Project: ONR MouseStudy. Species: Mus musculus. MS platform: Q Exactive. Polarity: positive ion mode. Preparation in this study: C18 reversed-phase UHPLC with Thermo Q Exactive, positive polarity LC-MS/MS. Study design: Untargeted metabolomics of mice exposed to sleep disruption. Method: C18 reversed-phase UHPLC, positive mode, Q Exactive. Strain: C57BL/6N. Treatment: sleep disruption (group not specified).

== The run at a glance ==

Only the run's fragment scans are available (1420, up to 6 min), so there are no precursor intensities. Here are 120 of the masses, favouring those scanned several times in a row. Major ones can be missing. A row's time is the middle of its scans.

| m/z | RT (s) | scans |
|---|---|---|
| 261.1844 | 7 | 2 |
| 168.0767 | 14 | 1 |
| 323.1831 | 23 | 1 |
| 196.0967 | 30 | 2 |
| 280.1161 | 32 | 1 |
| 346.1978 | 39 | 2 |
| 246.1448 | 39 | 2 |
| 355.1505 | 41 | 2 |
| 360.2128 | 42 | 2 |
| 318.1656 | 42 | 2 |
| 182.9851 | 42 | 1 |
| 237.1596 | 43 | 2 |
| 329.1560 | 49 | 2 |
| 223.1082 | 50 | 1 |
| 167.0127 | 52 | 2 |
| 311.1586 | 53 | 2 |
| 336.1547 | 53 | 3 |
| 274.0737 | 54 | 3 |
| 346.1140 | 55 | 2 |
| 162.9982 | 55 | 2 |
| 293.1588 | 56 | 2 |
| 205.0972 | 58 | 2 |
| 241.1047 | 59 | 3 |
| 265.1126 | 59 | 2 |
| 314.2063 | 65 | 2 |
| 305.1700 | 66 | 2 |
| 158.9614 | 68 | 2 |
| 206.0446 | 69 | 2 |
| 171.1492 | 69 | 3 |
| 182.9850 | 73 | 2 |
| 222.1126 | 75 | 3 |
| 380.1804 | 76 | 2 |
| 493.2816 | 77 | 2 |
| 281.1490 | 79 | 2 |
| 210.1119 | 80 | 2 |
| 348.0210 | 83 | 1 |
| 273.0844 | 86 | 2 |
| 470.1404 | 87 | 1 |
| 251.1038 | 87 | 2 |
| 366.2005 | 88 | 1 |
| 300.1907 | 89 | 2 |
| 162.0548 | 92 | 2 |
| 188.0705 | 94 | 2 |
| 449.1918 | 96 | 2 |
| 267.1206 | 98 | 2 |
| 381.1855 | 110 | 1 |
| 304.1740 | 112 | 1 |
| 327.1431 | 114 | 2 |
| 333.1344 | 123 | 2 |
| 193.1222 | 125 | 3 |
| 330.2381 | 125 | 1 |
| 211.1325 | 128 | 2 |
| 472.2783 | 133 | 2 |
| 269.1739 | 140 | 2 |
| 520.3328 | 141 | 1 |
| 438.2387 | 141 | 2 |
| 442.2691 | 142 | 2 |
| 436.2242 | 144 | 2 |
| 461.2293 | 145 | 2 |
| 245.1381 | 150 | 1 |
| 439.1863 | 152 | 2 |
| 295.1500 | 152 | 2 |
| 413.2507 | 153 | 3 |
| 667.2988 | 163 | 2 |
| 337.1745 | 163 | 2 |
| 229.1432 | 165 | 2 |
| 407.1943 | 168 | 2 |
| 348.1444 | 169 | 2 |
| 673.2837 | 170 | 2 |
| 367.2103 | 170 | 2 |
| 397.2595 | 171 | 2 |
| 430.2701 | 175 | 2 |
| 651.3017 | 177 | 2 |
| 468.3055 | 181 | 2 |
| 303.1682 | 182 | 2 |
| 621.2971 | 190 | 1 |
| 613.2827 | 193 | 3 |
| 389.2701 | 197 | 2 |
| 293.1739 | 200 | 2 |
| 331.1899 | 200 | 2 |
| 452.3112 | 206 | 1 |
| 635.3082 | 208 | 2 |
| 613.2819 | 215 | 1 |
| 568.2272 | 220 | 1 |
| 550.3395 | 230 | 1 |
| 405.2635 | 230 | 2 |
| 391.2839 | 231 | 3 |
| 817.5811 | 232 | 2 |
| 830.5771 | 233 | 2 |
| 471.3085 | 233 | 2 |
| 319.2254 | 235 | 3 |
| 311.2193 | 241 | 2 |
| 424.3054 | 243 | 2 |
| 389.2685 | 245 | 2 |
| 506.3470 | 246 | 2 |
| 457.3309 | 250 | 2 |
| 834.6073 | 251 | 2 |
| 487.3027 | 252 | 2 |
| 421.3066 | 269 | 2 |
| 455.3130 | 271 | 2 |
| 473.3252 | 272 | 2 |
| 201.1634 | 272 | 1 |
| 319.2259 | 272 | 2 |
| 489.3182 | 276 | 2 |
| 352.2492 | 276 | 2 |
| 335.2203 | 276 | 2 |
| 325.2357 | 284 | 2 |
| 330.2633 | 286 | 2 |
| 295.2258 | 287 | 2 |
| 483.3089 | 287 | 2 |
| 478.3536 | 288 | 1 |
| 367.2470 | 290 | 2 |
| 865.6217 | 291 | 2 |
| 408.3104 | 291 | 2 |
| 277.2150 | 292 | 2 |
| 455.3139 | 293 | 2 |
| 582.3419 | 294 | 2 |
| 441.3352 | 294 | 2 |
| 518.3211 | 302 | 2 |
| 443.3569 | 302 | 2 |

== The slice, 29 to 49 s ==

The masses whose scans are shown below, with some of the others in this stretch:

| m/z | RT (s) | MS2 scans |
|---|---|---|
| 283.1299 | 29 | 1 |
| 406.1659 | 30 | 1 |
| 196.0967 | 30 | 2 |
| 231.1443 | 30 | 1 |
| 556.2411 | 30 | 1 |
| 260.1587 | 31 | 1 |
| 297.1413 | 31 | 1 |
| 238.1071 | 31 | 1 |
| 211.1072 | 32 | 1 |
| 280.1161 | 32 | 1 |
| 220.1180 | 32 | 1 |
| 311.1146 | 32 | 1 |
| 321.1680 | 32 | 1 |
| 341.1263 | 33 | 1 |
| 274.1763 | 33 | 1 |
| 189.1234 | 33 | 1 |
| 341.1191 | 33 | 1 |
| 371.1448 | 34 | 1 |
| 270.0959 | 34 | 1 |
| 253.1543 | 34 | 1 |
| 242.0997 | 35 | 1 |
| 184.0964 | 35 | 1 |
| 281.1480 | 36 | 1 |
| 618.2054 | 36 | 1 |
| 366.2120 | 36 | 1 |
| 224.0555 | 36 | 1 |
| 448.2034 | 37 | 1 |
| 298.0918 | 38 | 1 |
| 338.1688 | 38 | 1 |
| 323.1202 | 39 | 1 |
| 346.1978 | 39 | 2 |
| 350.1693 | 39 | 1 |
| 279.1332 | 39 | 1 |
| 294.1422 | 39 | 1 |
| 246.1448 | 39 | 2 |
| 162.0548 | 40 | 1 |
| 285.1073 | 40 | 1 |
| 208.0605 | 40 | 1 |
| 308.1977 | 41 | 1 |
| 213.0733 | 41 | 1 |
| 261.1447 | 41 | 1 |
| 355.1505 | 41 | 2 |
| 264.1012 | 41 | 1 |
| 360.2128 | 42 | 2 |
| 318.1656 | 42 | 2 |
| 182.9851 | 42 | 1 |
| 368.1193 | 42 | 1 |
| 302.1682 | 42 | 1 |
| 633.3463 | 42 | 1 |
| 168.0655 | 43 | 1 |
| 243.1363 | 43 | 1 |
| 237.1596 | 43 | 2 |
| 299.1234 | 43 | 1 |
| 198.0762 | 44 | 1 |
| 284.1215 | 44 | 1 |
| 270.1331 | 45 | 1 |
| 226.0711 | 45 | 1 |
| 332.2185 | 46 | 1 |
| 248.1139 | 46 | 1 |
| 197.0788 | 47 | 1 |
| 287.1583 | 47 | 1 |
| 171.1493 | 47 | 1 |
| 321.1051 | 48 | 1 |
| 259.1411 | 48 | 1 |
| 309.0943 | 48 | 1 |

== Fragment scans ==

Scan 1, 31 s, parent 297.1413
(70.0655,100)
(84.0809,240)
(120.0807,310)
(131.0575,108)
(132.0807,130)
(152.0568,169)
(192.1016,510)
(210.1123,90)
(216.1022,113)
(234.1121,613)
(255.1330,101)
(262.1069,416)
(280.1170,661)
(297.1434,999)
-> Tentative composition C12H22N2NaO5+. This ion alone may not settle the call. Estimated probability 0.66.
Assigned peaks:
m/z 70.0655 C4H8N+
m/z 84.0809 C5H10N+
m/z 120.0807 C8H10N+
m/z 131.0575 C6H8N2Na+ (loss of C6H14O5)
m/z 132.0807 C9H10N+
m/z 192.1016 C11H14NO2+
m/z 210.1123 C11H16NO3+
m/z 280.1170 C12H19NNaO5+ (loss of NH3)
m/z 297.1434 C12H22N2NaO5+ (precursor)

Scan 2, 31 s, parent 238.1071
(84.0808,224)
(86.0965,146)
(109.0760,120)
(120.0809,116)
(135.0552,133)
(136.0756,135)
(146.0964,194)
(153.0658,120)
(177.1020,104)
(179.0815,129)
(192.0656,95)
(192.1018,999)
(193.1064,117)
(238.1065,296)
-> Likely formula C12H15NO4 ([M+H]+, ion C12H16NO4+). Estimated probability 0.73.
Assigned peaks:
m/z 84.0808 C5H10N+ (loss of C7H6O4)
m/z 86.0965 C5H12N+ (loss of C7H4O4)
m/z 120.0809 C8H10N+ (loss of C4H6O4)
m/z 136.0756 C8H10NO+ (loss of C4H6O3)
m/z 146.0964 C10H12N+ (loss of C2H4O4)
m/z 192.0656 C10H10NO3+ (loss of C2H6O)
m/z 192.1018 C11H14NO2+ (loss of CH2O2)
m/z 238.1065 C12H16NO4+ (precursor)

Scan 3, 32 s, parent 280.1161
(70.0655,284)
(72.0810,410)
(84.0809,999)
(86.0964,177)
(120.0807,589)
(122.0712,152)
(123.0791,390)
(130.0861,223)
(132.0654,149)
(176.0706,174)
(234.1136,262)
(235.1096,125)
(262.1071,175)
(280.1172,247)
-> The ion is C14H18NO5+. A better scan would help confirm this. Estimated probability 0.96.
Assigned peaks:
m/z 70.0655 C4H8N+
m/z 72.0810 C4H10N+
m/z 84.0809 C5H10N+ (loss of C9H8O5)
m/z 86.0964 C5H12N+ (loss of C9H6O5)
m/z 120.0807 C8H10N+ (loss of C6H8O5)
m/z 130.0861 C6H12NO2+ (loss of C8H6O3)
m/z 132.0654 C5H10NO3+ (loss of C9H8O2)
m/z 176.0706 C10H10NO2+ (loss of C4H8O3)
m/z 234.1136 C13H16NO3+ (loss of CH2O2)
m/z 262.1071 C14H16NO4+ (loss of H2O)
m/z 280.1172 C14H18NO5+ (precursor)

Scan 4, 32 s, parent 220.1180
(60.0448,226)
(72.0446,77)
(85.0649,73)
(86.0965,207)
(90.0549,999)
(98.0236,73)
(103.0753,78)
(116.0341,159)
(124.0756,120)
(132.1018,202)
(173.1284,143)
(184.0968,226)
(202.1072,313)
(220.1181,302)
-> Tentative: pantothenic acid (C9H17NO5, [M+H]+), CC(C)(CO)C(O)C(=O)NCCC(=O)O, or a close isomer.
Assigned peaks:
m/z 72.0446 C3H6NO+ (loss of C6H12O4)
m/z 85.0649 C5H9O+ (loss of C4H9NO4)
m/z 86.0965 C5H12N+ (loss of C4H6O5)
m/z 90.0549 C3H8NO2+ (loss of C6H10O3)
m/z 98.0236 C4H4NO2+
m/z 103.0753 C5H11O2+ (loss of C4H7NO3)
m/z 116.0341 C4H6NO3+ (loss of C5H12O2)
m/z 124.0756 C7H10NO+
m/z 184.0968 C9H14NO3+ (loss of 2 H2O)
m/z 202.1072 C9H16NO4+ (loss of H2O)
m/z 220.1181 C9H18NO5+ (precursor)

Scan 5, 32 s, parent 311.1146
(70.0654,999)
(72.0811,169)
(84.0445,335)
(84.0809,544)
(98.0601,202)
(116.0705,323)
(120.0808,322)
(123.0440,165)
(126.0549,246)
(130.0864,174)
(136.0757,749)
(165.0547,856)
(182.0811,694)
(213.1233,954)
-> Small ions: 120.0808 C8H10N+, 116.0705 C5H10NO2+, 84.0809 C5H10N+, 84.0445 C4H6NO+, 72.0811 C4H10N+, 70.0654 C4H8N+. Formula candidates: C15H20ClN2O3+, score 0.08.

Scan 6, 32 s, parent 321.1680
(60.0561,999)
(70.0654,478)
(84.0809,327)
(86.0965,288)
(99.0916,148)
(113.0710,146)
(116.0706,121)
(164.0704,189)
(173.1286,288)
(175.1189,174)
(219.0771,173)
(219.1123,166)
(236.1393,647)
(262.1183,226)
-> Small ions: 116.0706 C5H10NO2+, 113.0710 C5H9N2O+, 99.0916 C5H11N2+, 86.0965 C5H12N+, 84.0809 C5H10N+, 70.0654 C4H8N+.

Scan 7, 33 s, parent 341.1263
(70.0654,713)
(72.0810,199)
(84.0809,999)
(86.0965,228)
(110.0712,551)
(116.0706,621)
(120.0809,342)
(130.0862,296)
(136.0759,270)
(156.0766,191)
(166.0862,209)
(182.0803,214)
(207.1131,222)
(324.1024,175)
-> Small ions: 136.0759 C8H10NO+, 120.0809 C8H10N+, 116.0706 C5H10NO2+, 86.0965 C5H12N+, 84.0809 C5H10N+, 72.0810 C4H10N+, 70.0654 C4H8N+. Formula candidates: C14H21N4O4S+, score 0.33.

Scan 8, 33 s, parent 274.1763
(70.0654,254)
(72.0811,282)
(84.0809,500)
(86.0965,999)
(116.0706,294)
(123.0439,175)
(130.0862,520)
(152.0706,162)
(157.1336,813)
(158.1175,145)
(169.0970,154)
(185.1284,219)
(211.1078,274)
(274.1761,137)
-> Likely formula C12H23N3O4 ([M+H]+, ion C12H24N3O4+). Estimated probability 0.98.
Assigned peaks:
m/z 70.0654 C4H8N+
m/z 72.0811 C4H10N+
m/z 84.0809 C5H10N+ (loss of C7H14N2O4)
m/z 86.0965 C5H12N+ (loss of C7H12N2O4)
m/z 116.0706 C5H10NO2+ (loss of C7H14N2O2)
m/z 123.0439 C7H7O2+
m/z 130.0862 C6H12NO2+ (loss of C6H12N2O2)
m/z 157.1336 C8H17N2O+ (loss of C4H7NO3)
m/z 158.1175 C8H16NO2+ (loss of C4H8N2O2)
m/z 169.0970 C8H13N2O2+ (loss of C4H11NO2)
m/z 185.1284 C9H17N2O2+ (loss of C3H7NO2)
m/z 211.1078 C10H15N2O3+
m/z 274.1761 C12H24N3O4+ (precursor)

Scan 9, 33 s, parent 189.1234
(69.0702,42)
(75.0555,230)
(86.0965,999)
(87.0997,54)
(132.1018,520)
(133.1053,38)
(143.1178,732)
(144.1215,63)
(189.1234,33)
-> Likely formula C8H16N2O3 ([M+H]+, ion C8H17N2O3+). Estimated probability 0.97. Class: Carboxylic acids and derivatives.
Assigned peaks:
m/z 69.0702 C5H9+ (loss of C3H8N2O3)
m/z 75.0555 C2H7N2O+ (loss of C6H10O2)
m/z 86.0965 C5H12N+ (loss of C3H5NO3)
m/z 132.1018 C6H14NO2+ (loss of C2H3NO)
m/z 143.1178 C7H15N2O+ (loss of CH2O2)
m/z 189.1234 C8H17N2O3+ (precursor)
Ranked candidates for C8H16N2O3 [M+H]+:
Gly-Ile, CCC(C)C(NC(=O)CN)C(=O)O (0.15)
Gly-Leu, CC(C)CC(NC(=O)CN)C(=O)O (0.12)
other (0.73)

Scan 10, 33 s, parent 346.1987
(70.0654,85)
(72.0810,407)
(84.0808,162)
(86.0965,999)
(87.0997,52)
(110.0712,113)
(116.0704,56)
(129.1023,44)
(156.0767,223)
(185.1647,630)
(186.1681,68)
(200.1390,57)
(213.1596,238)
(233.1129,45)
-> Likely formula C15H27N3O6 ([M+H]+, ion C15H28N3O6+). Estimated probability 0.95.
Assigned peaks:
m/z 70.0654 C4H8N+
m/z 72.0810 C4H10N+
m/z 84.0808 C5H10N+
m/z 86.0965 C5H12N+
m/z 110.0712 C5H8N3+
m/z 116.0704 C5H10NO2+
m/z 129.1023 C6H13N2O+
m/z 156.0767 C6H10N3O2+ (loss of C9H18O4)
m/z 185.1647 C10H21N2O+ (loss of C5H7NO5)
m/z 200.1390 C9H18N3O2+ (loss of C6H10O4)
m/z 213.1596 C11H21N2O2+ (loss of C4H7NO4)
m/z 233.1129 C9H17N2O5+ (loss of C6H11NO)
Ranked candidates for C15H27N3O6 [M+H]+:
Val-Leu-Asp, CC(C)CC(NC(=O)C(N)C(C)C)C(=O)NC(CC(=O)O)C(=O)O (0.11)
Val-Ile-Asp, CCC(C)C(NC(=O)C(N)C(C)C)C(=O)NC(CC(=O)O)C(=O)O (0.05)
Leu-Val-Asp, CC(C)CC(N)C(=O)NC(C(=O)NC(CC(=O)O)C(=O)O)C(C)C (0.03)
other (0.81)

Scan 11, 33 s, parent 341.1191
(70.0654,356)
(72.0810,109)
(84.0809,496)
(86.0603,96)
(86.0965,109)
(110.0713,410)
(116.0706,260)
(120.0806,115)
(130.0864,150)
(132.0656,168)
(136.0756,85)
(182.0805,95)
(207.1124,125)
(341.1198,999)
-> Small ions: 132.0656 C5H10NO3+, 130.0864 C6H12NO2+, 120.0806 C8H10N+, 116.0706 C5H10NO2+, 86.0965 C5H12N+, 86.0603 C4H8NO+, 84.0809 C5H10N+, 72.0810 C4H10N+, 70.0654 C4H8N+.

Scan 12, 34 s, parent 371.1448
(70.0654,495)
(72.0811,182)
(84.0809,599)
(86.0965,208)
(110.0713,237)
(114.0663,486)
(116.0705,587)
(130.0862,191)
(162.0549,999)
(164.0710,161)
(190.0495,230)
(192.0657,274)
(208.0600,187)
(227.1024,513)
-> Tentative composition C16H23N2O8+. Estimated probability 0.50.
Assigned peaks:
m/z 70.0654 C4H8N+
m/z 72.0811 C4H10N+
m/z 84.0809 C5H10N+
m/z 86.0965 C5H12N+
m/z 116.0705 C5H10NO2+
m/z 130.0862 C6H12NO2+
m/z 162.0549 C9H8NO2+
m/z 164.0710 C9H10NO2+
m/z 190.0495 C10H8NO3+ (loss of C6H15NO5)
m/z 192.0657 C10H10NO3+ (loss of C6H13NO5)
m/z 208.0600 C10H10NO4+ (loss of C6H13NO4)
m/z 227.1024 C10H15N2O4+ (loss of C6H8O4)

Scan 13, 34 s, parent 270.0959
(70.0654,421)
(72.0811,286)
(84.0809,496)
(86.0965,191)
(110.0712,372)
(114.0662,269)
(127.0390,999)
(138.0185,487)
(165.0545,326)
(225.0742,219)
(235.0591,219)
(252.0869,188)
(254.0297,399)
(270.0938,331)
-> The ion is C12H16NO6+. Estimated probability 0.98.
Assigned peaks:
m/z 70.0654 C4H8N+
m/z 72.0811 C4H10N+ (loss of C8H6O6)
m/z 84.0809 C5H10N+ (loss of C7H6O6)
m/z 86.0965 C5H12N+ (loss of C7H4O6)
m/z 127.0390 C6H7O3+ (loss of C6H9NO3)
m/z 138.0185 C6H4NO3+ (loss of C6H12O3)
m/z 165.0545 C9H9O3+ (loss of C3H7NO3)
m/z 235.0591 C12H11O5+ (loss of H2O + NH3)
m/z 252.0869 C12H14NO5+ (loss of H2O)

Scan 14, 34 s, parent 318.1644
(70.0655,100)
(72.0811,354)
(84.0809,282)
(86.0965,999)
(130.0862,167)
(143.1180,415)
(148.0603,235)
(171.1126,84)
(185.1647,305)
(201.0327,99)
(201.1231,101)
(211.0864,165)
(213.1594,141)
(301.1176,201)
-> Likely formula C13H23N3O6 ([M+H]+, ion C13H24N3O6+). Estimated probability 0.96.
Assigned peaks:
m/z 70.0655 C4H8N+
m/z 72.0811 C4H10N+
m/z 84.0809 C5H10N+
m/z 86.0965 C5H12N+
m/z 130.0862 C6H12NO2+ (loss of C7H12N2O4)
m/z 143.1180 C7H15N2O+ (loss of C6H9NO5)
m/z 148.0603 C5H10NO4+ (loss of C8H14N2O2)
m/z 171.1126 C8H15N2O2+ (loss of C5H9NO4)
m/z 185.1647 C10H21N2O+ (loss of C3H3NO5)
m/z 201.1231 C9H17N2O3+ (loss of C4H7NO3)
m/z 213.1594 C11H21N2O2+ (loss of C2H3NO4)

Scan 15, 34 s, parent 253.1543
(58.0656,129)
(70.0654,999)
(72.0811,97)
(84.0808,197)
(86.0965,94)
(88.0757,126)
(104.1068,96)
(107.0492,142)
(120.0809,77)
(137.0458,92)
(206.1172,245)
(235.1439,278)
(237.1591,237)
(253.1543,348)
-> [M+H]+ of C13H20N2O3; a weak lead is NCCCCNC(Cc1ccc(O)cc1)C(=O)O or something close to it. Estimated probability 0.56.
Assigned peaks:
m/z 58.0656 C3H8N+ (loss of C10H13NO3)
m/z 70.0654 C4H8N+ (loss of C9H13NO3)
m/z 72.0811 C4H10N+ (loss of C9H11NO3)
m/z 84.0808 C5H10N+ (loss of C8H11NO3)
m/z 86.0965 C5H12N+ (loss of C8H9NO3)
m/z 88.0757 C4H10NO+ (loss of C9H11NO2)
m/z 104.1068 C5H14NO+ (loss of C8H7NO2)
m/z 107.0492 C7H7O+ (loss of C6H14N2O2)
m/z 120.0809 C8H10N+ (loss of C5H11NO3)
m/z 206.1172 C12H16NO2+ (loss of CH5NO)
m/z 235.1439 C13H19N2O2+ (loss of H2O)
m/z 253.1543 C13H21N2O3+ (precursor)
Ranked candidates for C13H20N2O3 [M+H]+:
NCCCCNC(Cc1ccc(O)cc1)C(=O)O (0.46)
other (0.54)

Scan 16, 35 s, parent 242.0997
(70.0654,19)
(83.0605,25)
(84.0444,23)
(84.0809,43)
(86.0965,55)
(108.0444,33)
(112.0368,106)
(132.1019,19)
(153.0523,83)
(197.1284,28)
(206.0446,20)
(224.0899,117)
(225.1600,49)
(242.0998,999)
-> Appears at about the same time as scan 4, and together they fit one molecule, C9H17NO5, as [M+H]+ there and [M+Na]+ here. [M+Na]+ of C9H17NO5; best candidate, uncertain: pantothenic acid, CC(C)(CO)C(O)C(=O)NCCC(=O)O. Estimated probability 0.56.
Assigned peaks:
m/z 70.0654 C4H8N+ (loss of C5H9NaO5)
m/z 84.0444 C4H6NO+ (loss of C5H11NaO4)
m/z 84.0809 C5H10N+ (loss of C4H7NaO5)
m/z 86.0965 C5H12N+ (loss of C4H5NaO5)
m/z 108.0444 C6H6NO+
m/z 112.0368 C3H7NNaO2+ (loss of C6H10O3)
m/z 132.1019 C6H14NO2+ (loss of C3H3NaO3)
m/z 153.0523 C6H10NaO3+ (loss of C3H7NO2)
m/z 224.0899 C9H15NNaO4+ (loss of H2O)
m/z 242.0998 C9H17NNaO5+ (precursor)
Ranked candidates for C9H17NO5 [M+Na]+:
pantothenic acid, CC(C)(CO)C(O)C(=O)NCCC(=O)O (0.56)
2-[(2,4-dihydroxy-3,3-dimethylbutanoyl)amino]propanoic acid, CC(NC(=O)C(O)C(C)(C)CO)C(=O)O (0.05)
other (0.39)

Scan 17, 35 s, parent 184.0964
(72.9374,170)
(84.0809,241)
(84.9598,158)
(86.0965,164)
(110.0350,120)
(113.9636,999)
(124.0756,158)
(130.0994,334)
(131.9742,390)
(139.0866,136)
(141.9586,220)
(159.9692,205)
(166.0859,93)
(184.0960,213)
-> The ion is C9H14NO3+. Much of the strong signal is not assigned to this ion.

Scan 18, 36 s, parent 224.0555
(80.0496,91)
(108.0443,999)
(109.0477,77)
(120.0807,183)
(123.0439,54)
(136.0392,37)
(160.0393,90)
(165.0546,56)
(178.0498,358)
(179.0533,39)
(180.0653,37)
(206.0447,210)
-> Likely formula C10H9NO5 ([M+H]+, ion C10H10NO5+). Estimated probability 0.74.
Assigned peaks:
m/z 80.0496 C5H6N+ (loss of C5H4O5)
m/z 108.0443 C6H6NO+ (loss of C4H4O4)
m/z 123.0439 C7H7O2+ (loss of C3H3NO3)
m/z 160.0393 C9H6NO2+ (loss of CH2O2 + H2O)
m/z 165.0546 C9H9O3+ (loss of CHNO2)
m/z 178.0498 C9H8NO3+ (loss of CH2O2)
m/z 206.0447 C10H8NO4+ (loss of H2O)
Ranked candidates for C10H9NO5 [M+H]+:
O=Cc1ccc2n1C(CC(=O)O)C(=O)OC2 (in silico) (0.09)
O=C1C=CC(=NC(CC(=O)O)C(=O)O)C=C1 (in silico) (0.04)
other (0.87)

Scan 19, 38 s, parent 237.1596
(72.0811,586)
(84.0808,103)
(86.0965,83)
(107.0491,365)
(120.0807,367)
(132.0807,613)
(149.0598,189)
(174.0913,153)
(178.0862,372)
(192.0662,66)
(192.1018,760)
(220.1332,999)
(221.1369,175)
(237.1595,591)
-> The ion is C13H21N2O2+. Estimated probability 1.00.
Assigned peaks:
m/z 72.0811 C4H10N+ (loss of C9H11NO2)
m/z 84.0808 C5H10N+ (loss of C8H11NO2)
m/z 86.0965 C5H12N+ (loss of C8H9NO2)
m/z 107.0491 C7H7O+ (loss of C6H14N2O)
m/z 120.0807 C8H10N+ (loss of C5H11NO2)
m/z 132.0807 C9H10N+ (loss of C4H11NO2)
m/z 149.0598 C9H9O2+ (loss of C4H12N2)
m/z 174.0913 C11H12NO+
m/z 178.0862 C10H12NO2+ (loss of C3H9N)
m/z 192.1018 C11H14NO2+ (loss of C2H7N)
m/z 220.1332 C13H18NO2+ (loss of NH3)
m/z 237.1595 C13H21N2O2+ (precursor)

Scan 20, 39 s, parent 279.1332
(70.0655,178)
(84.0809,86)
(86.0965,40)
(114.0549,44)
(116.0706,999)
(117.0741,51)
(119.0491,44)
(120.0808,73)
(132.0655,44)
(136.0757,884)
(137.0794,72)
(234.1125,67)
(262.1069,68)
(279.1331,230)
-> Putatively tyrosyl-proline (C14H18N2O4, [M+H]+): c1cc(O)ccc1CC(N)C(=O)N1CCCC1C(=O)O A positional isomer or stereoisomer could give the same spectrum.
Assigned peaks:
m/z 70.0655 C4H8N+ pyrrolinium (proline/pyrrolidine immonium)
m/z 84.0809 C5H10N+ (loss of C9H9NO4)
m/z 86.0965 C5H12N+ (loss of C9H7NO4)
m/z 114.0549 C5H8NO2+ (*N1CCCC1C(=O)O)
m/z 116.0706 C5H10NO2+ (*N1CCCC1C(=O)O)
m/z 119.0491 C8H7O+ (loss of C6H12N2O3)
m/z 120.0808 C8H10N+ phenylalanine immonium
m/z 132.0655 C5H10NO3+ (loss of C9H9NO)
m/z 136.0757 C8H10NO+ tyrosine immonium
m/z 234.1125 C13H16NO3+ (loss of CH3NO)
m/z 262.1069 C14H16NO4+ (loss of NH3)
m/z 279.1331 C14H19N2O4+ (precursor)

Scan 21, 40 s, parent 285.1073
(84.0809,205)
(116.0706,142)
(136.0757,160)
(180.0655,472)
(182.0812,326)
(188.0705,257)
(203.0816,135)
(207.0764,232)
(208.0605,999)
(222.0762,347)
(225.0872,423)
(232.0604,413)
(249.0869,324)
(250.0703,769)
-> The ion is C12H17N2O6+. Estimated probability 0.99.
Assigned peaks:
m/z 84.0809 C5H10N+
m/z 116.0706 C5H10NO2+ (loss of C7H7NO4)
m/z 136.0757 C8H10NO+ (loss of C4H7NO5)
m/z 180.0655 C9H10NO3+ (loss of C3H7NO3)
m/z 182.0812 C9H12NO3+ (loss of C3H5NO3)
m/z 188.0705 C11H10NO2+
m/z 203.0816 C11H11N2O2+
m/z 207.0764 C10H11N2O3+ (loss of C2H6O3)
m/z 208.0605 C10H10NO4+ (loss of C2H7NO2)
m/z 222.0762 C11H12NO4+ (loss of CH5NO2)
m/z 225.0872 C10H13N2O4+ (loss of C2H4O2)
m/z 232.0604 C12H10NO4+ (loss of 2 H2O + NH3)
m/z 249.0869 C12H13N2O4+ (loss of 2 H2O)
m/z 250.0703 C12H12NO5+ (loss of H2O + NH3)

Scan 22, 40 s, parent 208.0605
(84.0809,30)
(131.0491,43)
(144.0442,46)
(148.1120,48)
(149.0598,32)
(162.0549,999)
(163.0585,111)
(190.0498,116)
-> The ion is C10H10NO4+. Estimated probability 0.99.
Assigned peaks:
m/z 131.0491 C9H7O+ (loss of CH3NO3)
m/z 144.0442 C9H6NO+ (loss of CH2O2 + H2O)
m/z 162.0549 C9H8NO2+ (loss of CH2O2)
m/z 190.0498 C10H8NO3+ (loss of H2O)

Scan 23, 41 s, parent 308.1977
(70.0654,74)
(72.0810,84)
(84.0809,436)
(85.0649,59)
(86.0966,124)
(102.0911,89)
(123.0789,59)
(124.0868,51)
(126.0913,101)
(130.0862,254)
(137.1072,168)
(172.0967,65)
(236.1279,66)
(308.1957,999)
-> The ion is C16H26N3O3+. Estimated probability 1.00.
Assigned peaks:
m/z 70.0654 C4H8N+
m/z 72.0810 C4H10N+
m/z 84.0809 C5H10N+
m/z 85.0649 C5H9O+
m/z 86.0966 C5H12N+
m/z 102.0911 C5H12NO+
m/z 123.0789 C6H9N3+•
m/z 124.0868 C6H10N3+ (loss of C10H16O3)
m/z 126.0913 C7H12NO+ (loss of C9H14N2O2)
m/z 130.0862 C6H12NO2+ (loss of C10H14N2O)
m/z 137.1072 C8H13N2+ (loss of C8H13NO3)
m/z 172.0967 C8H14NO3+ (loss of C8H12N2)
m/z 236.1279 C13H18NO3+ (loss of C3H8N2)
m/z 308.1957 C16H26N3O3+ (precursor)
Ranked candidates for C16H25N3O3 [M+H]+:
CC(=O)NC(CCCCn1c(C)nc2c1CCCC2)C(=O)O (in silico) (0.09)
CC(=O)NC(CCCCn1ccnc1C1CCCC1)C(=O)O (in silico) (0.04)
other (0.87)

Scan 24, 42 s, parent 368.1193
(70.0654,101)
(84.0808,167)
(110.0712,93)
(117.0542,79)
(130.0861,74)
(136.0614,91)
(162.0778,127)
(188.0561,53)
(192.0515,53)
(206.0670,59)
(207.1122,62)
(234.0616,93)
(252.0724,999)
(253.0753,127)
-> Likely formula C14H17N5O7 ([M+H]+, ion C14H18N5O7+). Estimated probability 0.96.
Assigned peaks:
m/z 70.0654 C4H8N+
m/z 84.0808 C5H10N+
m/z 110.0712 C5H8N3+
m/z 117.0542 C5H9O3+
m/z 130.0861 C6H12NO2+
m/z 136.0614 C5H6N5+
m/z 162.0778 C7H8N5+
m/z 188.0561 C8H6N5O+ (loss of C6H12O6)
m/z 192.0515 C7H6N5O2+ (loss of C7H12O5)
m/z 206.0670 C8H8N5O2+ (loss of C6H10O5)
m/z 207.1122 C11H15N2O2+ (loss of C3H3N3O5)
m/z 252.0724 C9H10N5O4+ (loss of C5H8O3)
Ranked candidates for C14H17N5O7 [M+H]+:
O=C(O)CC(Nc1ncnc2c1ncn2C1CC(O)C(CO)O1)C(=O)O (in silico) (0.21)
other (0.79)

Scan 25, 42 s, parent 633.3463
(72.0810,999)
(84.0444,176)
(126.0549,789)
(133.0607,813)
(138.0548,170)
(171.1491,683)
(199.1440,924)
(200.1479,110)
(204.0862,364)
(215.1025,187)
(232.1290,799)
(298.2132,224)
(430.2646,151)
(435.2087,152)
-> Likely formula C27H48N6O11 ([M+H]+, ion C27H49N6O11+). Estimated probability 0.99.
Assigned peaks:
m/z 72.0810 C4H10N+
m/z 84.0444 C4H6NO+
m/z 126.0549 C6H8NO2+
m/z 133.0607 C4H9N2O3+
m/z 138.0548 C7H8NO2+
m/z 171.1491 C9H19N2O+
m/z 199.1440 C10H19N2O2+
m/z 204.0862 C8H14NO5+
m/z 215.1025 C9H15N2O4+
m/z 232.1290 C9H18N3O4+
m/z 298.2132 C15H28N3O3+
m/z 435.2087 C17H31N4O9+ (loss of C10H18N2O2)
Ranked candidates for C27H48N6O11 [M+H]+:
CC(=O)NC1C(NC(=O)CC(NC(=O)C(NC(=O)C(NC(=O)C(N)C(C)C)C(C)C)C(C)C)C(=O)O)OC(CO)C(O)C1O (in silico) (0.19)
other (0.81)

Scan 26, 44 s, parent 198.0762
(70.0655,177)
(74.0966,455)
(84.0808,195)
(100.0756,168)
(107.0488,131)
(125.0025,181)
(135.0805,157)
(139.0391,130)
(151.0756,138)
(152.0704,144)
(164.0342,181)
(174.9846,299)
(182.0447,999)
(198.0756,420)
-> The ion is C9H12NO4+. Estimated probability 1.00.
Assigned peaks:
m/z 70.0655 C4H8N+ (loss of C5H4O4)
m/z 84.0808 C5H10N+ (loss of C4H2O4)
m/z 100.0756 C5H10NO+ (loss of C4H2O3)
m/z 107.0488 C7H7O+ (loss of C2H5NO3)
m/z 139.0391 C7H7O3+ (loss of C2H5NO)
m/z 152.0704 C8H10NO2+ (loss of CH2O2)
m/z 164.0342 C8H6NO3+
m/z 182.0447 C8H8NO4+ (loss of CH4)
m/z 198.0756 C9H12NO4+ (precursor)

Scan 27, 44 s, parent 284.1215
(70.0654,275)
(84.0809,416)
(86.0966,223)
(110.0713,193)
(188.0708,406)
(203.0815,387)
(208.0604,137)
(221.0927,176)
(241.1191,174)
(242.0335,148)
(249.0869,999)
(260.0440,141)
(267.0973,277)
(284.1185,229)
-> The ion is C12H18N3O5+. Estimated probability 0.99.
Assigned peaks:
m/z 70.0654 C4H8N+
m/z 84.0809 C5H10N+
m/z 86.0966 C5H12N+ (loss of C7H6N2O5)
m/z 110.0713 C5H8N3+ (loss of C7H10O5)
m/z 188.0708 C11H10NO2+
m/z 203.0815 C11H11N2O2+
m/z 208.0604 C10H10NO4+ (loss of C2H8N2O)
m/z 221.0927 C11H13N2O3+ (loss of CH5NO2)
m/z 241.1191 C11H17N2O4+ (loss of HNCO)
m/z 249.0869 C12H13N2O4+ (loss of H2O + NH3)
m/z 267.0973 C12H15N2O5+ (loss of NH3)

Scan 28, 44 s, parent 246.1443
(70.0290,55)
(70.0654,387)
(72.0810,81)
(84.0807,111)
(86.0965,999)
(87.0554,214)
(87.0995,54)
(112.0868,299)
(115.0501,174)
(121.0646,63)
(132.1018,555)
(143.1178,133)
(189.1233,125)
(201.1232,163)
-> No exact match. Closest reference: aspartylleucine, CC(C)CC(NC(=O)C(N)CC(=O)O)C(=O)O ([M+H]+ 247.1288), shifted by -0.9840 (+HN -O). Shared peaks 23, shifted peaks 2. Formula C10H19N3O4, [M+H]+. The link is tentative.
Assigned peaks:
m/z 70.0290 C3H4NO+ (loss of C7H16N2O3)
m/z 70.0654 C4H8N+ (loss of C6H12N2O4)
m/z 72.0810 C4H10N+ (loss of C6H10N2O4)
m/z 84.0807 C5H10N+ (loss of C5H10N2O4)
m/z 86.0965 C5H12N+ (loss of C5H8N2O4)
m/z 87.0554 C3H7N2O+ (loss of C7H13NO3)
m/z 115.0501 C4H7N2O2+ (loss of C6H13NO2)
m/z 132.1018 C6H14NO2+ (loss of C4H6N2O2)
m/z 143.1178 C7H15N2O+ (loss of C3H5NO3)
m/z 189.1233 C8H17N2O3+ (loss of C2H3NO)
m/z 201.1232 C9H17N2O3+ (loss of CH3NO)

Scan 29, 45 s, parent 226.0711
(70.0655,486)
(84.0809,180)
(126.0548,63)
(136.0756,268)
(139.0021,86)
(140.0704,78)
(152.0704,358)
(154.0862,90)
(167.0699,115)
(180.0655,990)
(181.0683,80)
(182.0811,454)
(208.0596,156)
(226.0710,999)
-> Likely formula C10H11NO5 ([M+H]+, ion C10H12NO5+). Estimated probability 0.84.
Assigned peaks:
m/z 70.0655 C4H8N+ (loss of C6H4O5)
m/z 126.0548 C6H8NO2+ (loss of C4H4O3)
m/z 136.0756 C8H10NO+ (loss of C2H2O4)
m/z 140.0704 C7H10NO2+ (loss of C3H2O3)
m/z 152.0704 C8H10NO2+ (loss of C2H2O3)
m/z 154.0862 C8H12NO2+ (loss of C2O3)
m/z 167.0699 C9H11O3+ (loss of CHNO2)
m/z 180.0655 C9H10NO3+ (loss of CH2O2)
m/z 182.0811 C9H12NO3+ (loss of CO2)
m/z 208.0596 C10H10NO4+ (loss of H2O)
m/z 226.0710 C10H12NO5+ (precursor)

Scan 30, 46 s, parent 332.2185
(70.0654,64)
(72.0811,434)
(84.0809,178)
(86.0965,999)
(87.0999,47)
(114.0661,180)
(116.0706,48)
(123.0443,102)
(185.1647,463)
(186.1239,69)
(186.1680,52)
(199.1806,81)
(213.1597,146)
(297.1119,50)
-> Likely formula C15H29N3O5 ([M+H]+, ion C15H30N3O5+). Estimated probability 0.97.
Assigned peaks:
m/z 70.0654 C4H8N+
m/z 72.0811 C4H10N+
m/z 84.0809 C5H10N+
m/z 86.0965 C5H12N+
m/z 114.0661 C4H8N3O+
m/z 123.0443 C7H7O2+
m/z 185.1647 C10H21N2O+ (loss of C5H9NO4)
m/z 186.1239 C8H16N3O2+ (loss of C7H14O3)
m/z 199.1806 C11H23N2O+ (loss of C4H7NO4)
m/z 213.1597 C11H21N2O2+ (loss of C4H9NO3)
Ranked candidates for C15H29N3O5 [M+H]+:
Leu-Val-Thr, CC(C)CC(N)C(=O)NC(C(=O)NC(C(=O)O)C(C)O)C(C)C (0.09)
Ile-Val-Thr, CCC(C)C(N)C(=O)NC(C(=O)NC(C(=O)O)C(C)O)C(C)C (0.03)
other (0.88)

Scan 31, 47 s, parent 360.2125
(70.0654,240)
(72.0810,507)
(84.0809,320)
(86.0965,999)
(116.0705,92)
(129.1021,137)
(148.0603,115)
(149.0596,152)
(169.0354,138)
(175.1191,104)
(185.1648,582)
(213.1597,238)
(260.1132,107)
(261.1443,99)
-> Likely formula C16H29N3O6 ([M+H]+, ion C16H30N3O6+). Estimated probability 0.95.
Assigned peaks:
m/z 70.0654 C4H8N+
m/z 72.0810 C4H10N+
m/z 84.0809 C5H10N+
m/z 86.0965 C5H12N+
m/z 116.0705 C5H10NO2+
m/z 129.1021 C6H13N2O+
m/z 148.0603 C5H10NO4+
m/z 149.0596 C9H9O2+
m/z 185.1648 C10H21N2O+ (loss of C6H9NO5)
m/z 213.1597 C11H21N2O2+ (loss of C5H9NO4)
m/z 260.1132 C11H18NO6+ (loss of C5H12N2)
m/z 261.1443 C11H21N2O5+ (loss of C5H9NO)
Ranked candidates for C16H29N3O6 [M+H]+:
Leu-Val-Glu, CC(C)CC(N)C(=O)NC(C(=O)NC(CCC(=O)O)C(=O)O)C(C)C (0.07)
Val-Leu-Glu, CC(C)CC(NC(=O)C(N)C(C)C)C(=O)NC(CCC(=O)O)C(=O)O (0.06)
other (0.87)

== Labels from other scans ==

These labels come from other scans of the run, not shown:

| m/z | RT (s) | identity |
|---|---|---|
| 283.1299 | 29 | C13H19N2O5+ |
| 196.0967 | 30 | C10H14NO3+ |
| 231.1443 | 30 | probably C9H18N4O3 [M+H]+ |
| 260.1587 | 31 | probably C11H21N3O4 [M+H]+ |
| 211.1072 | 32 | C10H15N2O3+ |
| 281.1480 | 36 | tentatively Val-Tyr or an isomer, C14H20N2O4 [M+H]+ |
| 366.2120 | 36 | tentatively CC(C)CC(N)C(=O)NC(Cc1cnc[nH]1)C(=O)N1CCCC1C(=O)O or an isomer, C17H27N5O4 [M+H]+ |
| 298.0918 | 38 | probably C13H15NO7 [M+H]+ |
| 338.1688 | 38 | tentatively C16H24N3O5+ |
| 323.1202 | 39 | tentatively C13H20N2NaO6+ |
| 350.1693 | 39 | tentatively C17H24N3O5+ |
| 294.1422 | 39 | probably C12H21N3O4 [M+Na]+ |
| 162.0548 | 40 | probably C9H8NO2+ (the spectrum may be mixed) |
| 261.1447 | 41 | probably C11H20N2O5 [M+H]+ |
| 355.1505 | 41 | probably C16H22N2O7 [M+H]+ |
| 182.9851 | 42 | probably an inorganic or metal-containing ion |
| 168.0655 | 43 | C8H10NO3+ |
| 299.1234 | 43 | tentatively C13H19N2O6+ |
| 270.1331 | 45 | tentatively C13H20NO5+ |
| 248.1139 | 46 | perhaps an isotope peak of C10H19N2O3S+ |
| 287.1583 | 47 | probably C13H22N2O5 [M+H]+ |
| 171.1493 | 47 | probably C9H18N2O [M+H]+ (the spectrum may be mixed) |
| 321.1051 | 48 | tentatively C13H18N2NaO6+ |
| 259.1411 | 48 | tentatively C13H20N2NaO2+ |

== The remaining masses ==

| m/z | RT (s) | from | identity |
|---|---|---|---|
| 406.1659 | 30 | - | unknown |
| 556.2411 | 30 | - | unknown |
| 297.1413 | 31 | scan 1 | tentatively C12H22N2NaO5+ |
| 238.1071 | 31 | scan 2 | probably C12H15NO4 [M+H]+ |
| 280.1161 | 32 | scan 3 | probably C14H18NO5+ |
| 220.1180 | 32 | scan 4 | tentatively pantothenic acid or an isomer, C9H17NO5 [M+H]+ |
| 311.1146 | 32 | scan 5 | unknown |
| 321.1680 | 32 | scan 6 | unknown |
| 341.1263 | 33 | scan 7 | unknown |
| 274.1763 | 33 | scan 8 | probably C12H23N3O4 [M+H]+ |
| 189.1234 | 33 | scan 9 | probably C8H16N2O3 [M+H]+ |
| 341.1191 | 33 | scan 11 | unknown |
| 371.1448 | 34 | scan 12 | tentatively C16H23N2O8+ |
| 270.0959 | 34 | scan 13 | C12H16NO6+ |
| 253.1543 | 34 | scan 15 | tentatively NCCCCNC(Cc1ccc(O)cc1)C(=O)O or an isomer, C13H20N2O3 [M+H]+ |
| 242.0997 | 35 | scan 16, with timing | probably [M+Na]+ of the molecule that gives 220.1180 (tentatively pantothenic acid or an isomer) |
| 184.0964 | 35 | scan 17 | probably C9H14NO3+ (the spectrum may be mixed) |
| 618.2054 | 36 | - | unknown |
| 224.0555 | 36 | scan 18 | probably C10H9NO5 [M+H]+ |
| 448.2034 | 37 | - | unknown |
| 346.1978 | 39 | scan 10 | probably C15H27N3O6 [M+H]+ |
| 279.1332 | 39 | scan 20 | putatively tyrosyl-proline, C14H18N2O4 [M+H]+ |
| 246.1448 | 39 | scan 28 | probably C10H19N3O4 [M+H]+ |
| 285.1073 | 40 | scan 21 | C12H17N2O6+ |
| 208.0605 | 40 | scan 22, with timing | probably [M+H-H2O]+ of the molecule that gives 226.0711 (C10H11NO5) |
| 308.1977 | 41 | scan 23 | C16H26N3O3+ |
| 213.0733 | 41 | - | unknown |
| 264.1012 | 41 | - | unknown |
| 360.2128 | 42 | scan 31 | probably C16H29N3O6 [M+H]+ |
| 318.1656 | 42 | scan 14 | probably C13H23N3O6 [M+H]+ |
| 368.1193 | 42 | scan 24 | probably C14H17N5O7 [M+H]+ |
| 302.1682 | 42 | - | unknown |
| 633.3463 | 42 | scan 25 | probably C27H48N6O11 [M+H]+ |
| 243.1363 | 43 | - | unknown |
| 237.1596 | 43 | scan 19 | C13H21N2O2+ |
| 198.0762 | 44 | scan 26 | C9H12NO4+ |
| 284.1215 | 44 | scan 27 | C12H18N3O5+ |
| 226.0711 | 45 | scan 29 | probably C10H11NO5 [M+H]+ |
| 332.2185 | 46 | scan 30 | probably C15H29N3O5 [M+H]+ |
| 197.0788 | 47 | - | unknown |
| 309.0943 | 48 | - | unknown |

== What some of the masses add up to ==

- At 32 s, 2 masses probably come from one molecule, tentatively pantothenic acid or an isomer (C9H17NO5): 220.1180 [M+H]+ and 242.0997 [M+Na]+.
- At 45 s, 2 masses probably come from one molecule, C10H11NO5: 226.0711 [M+H]+ and 208.0605 [M+H-H2O]+.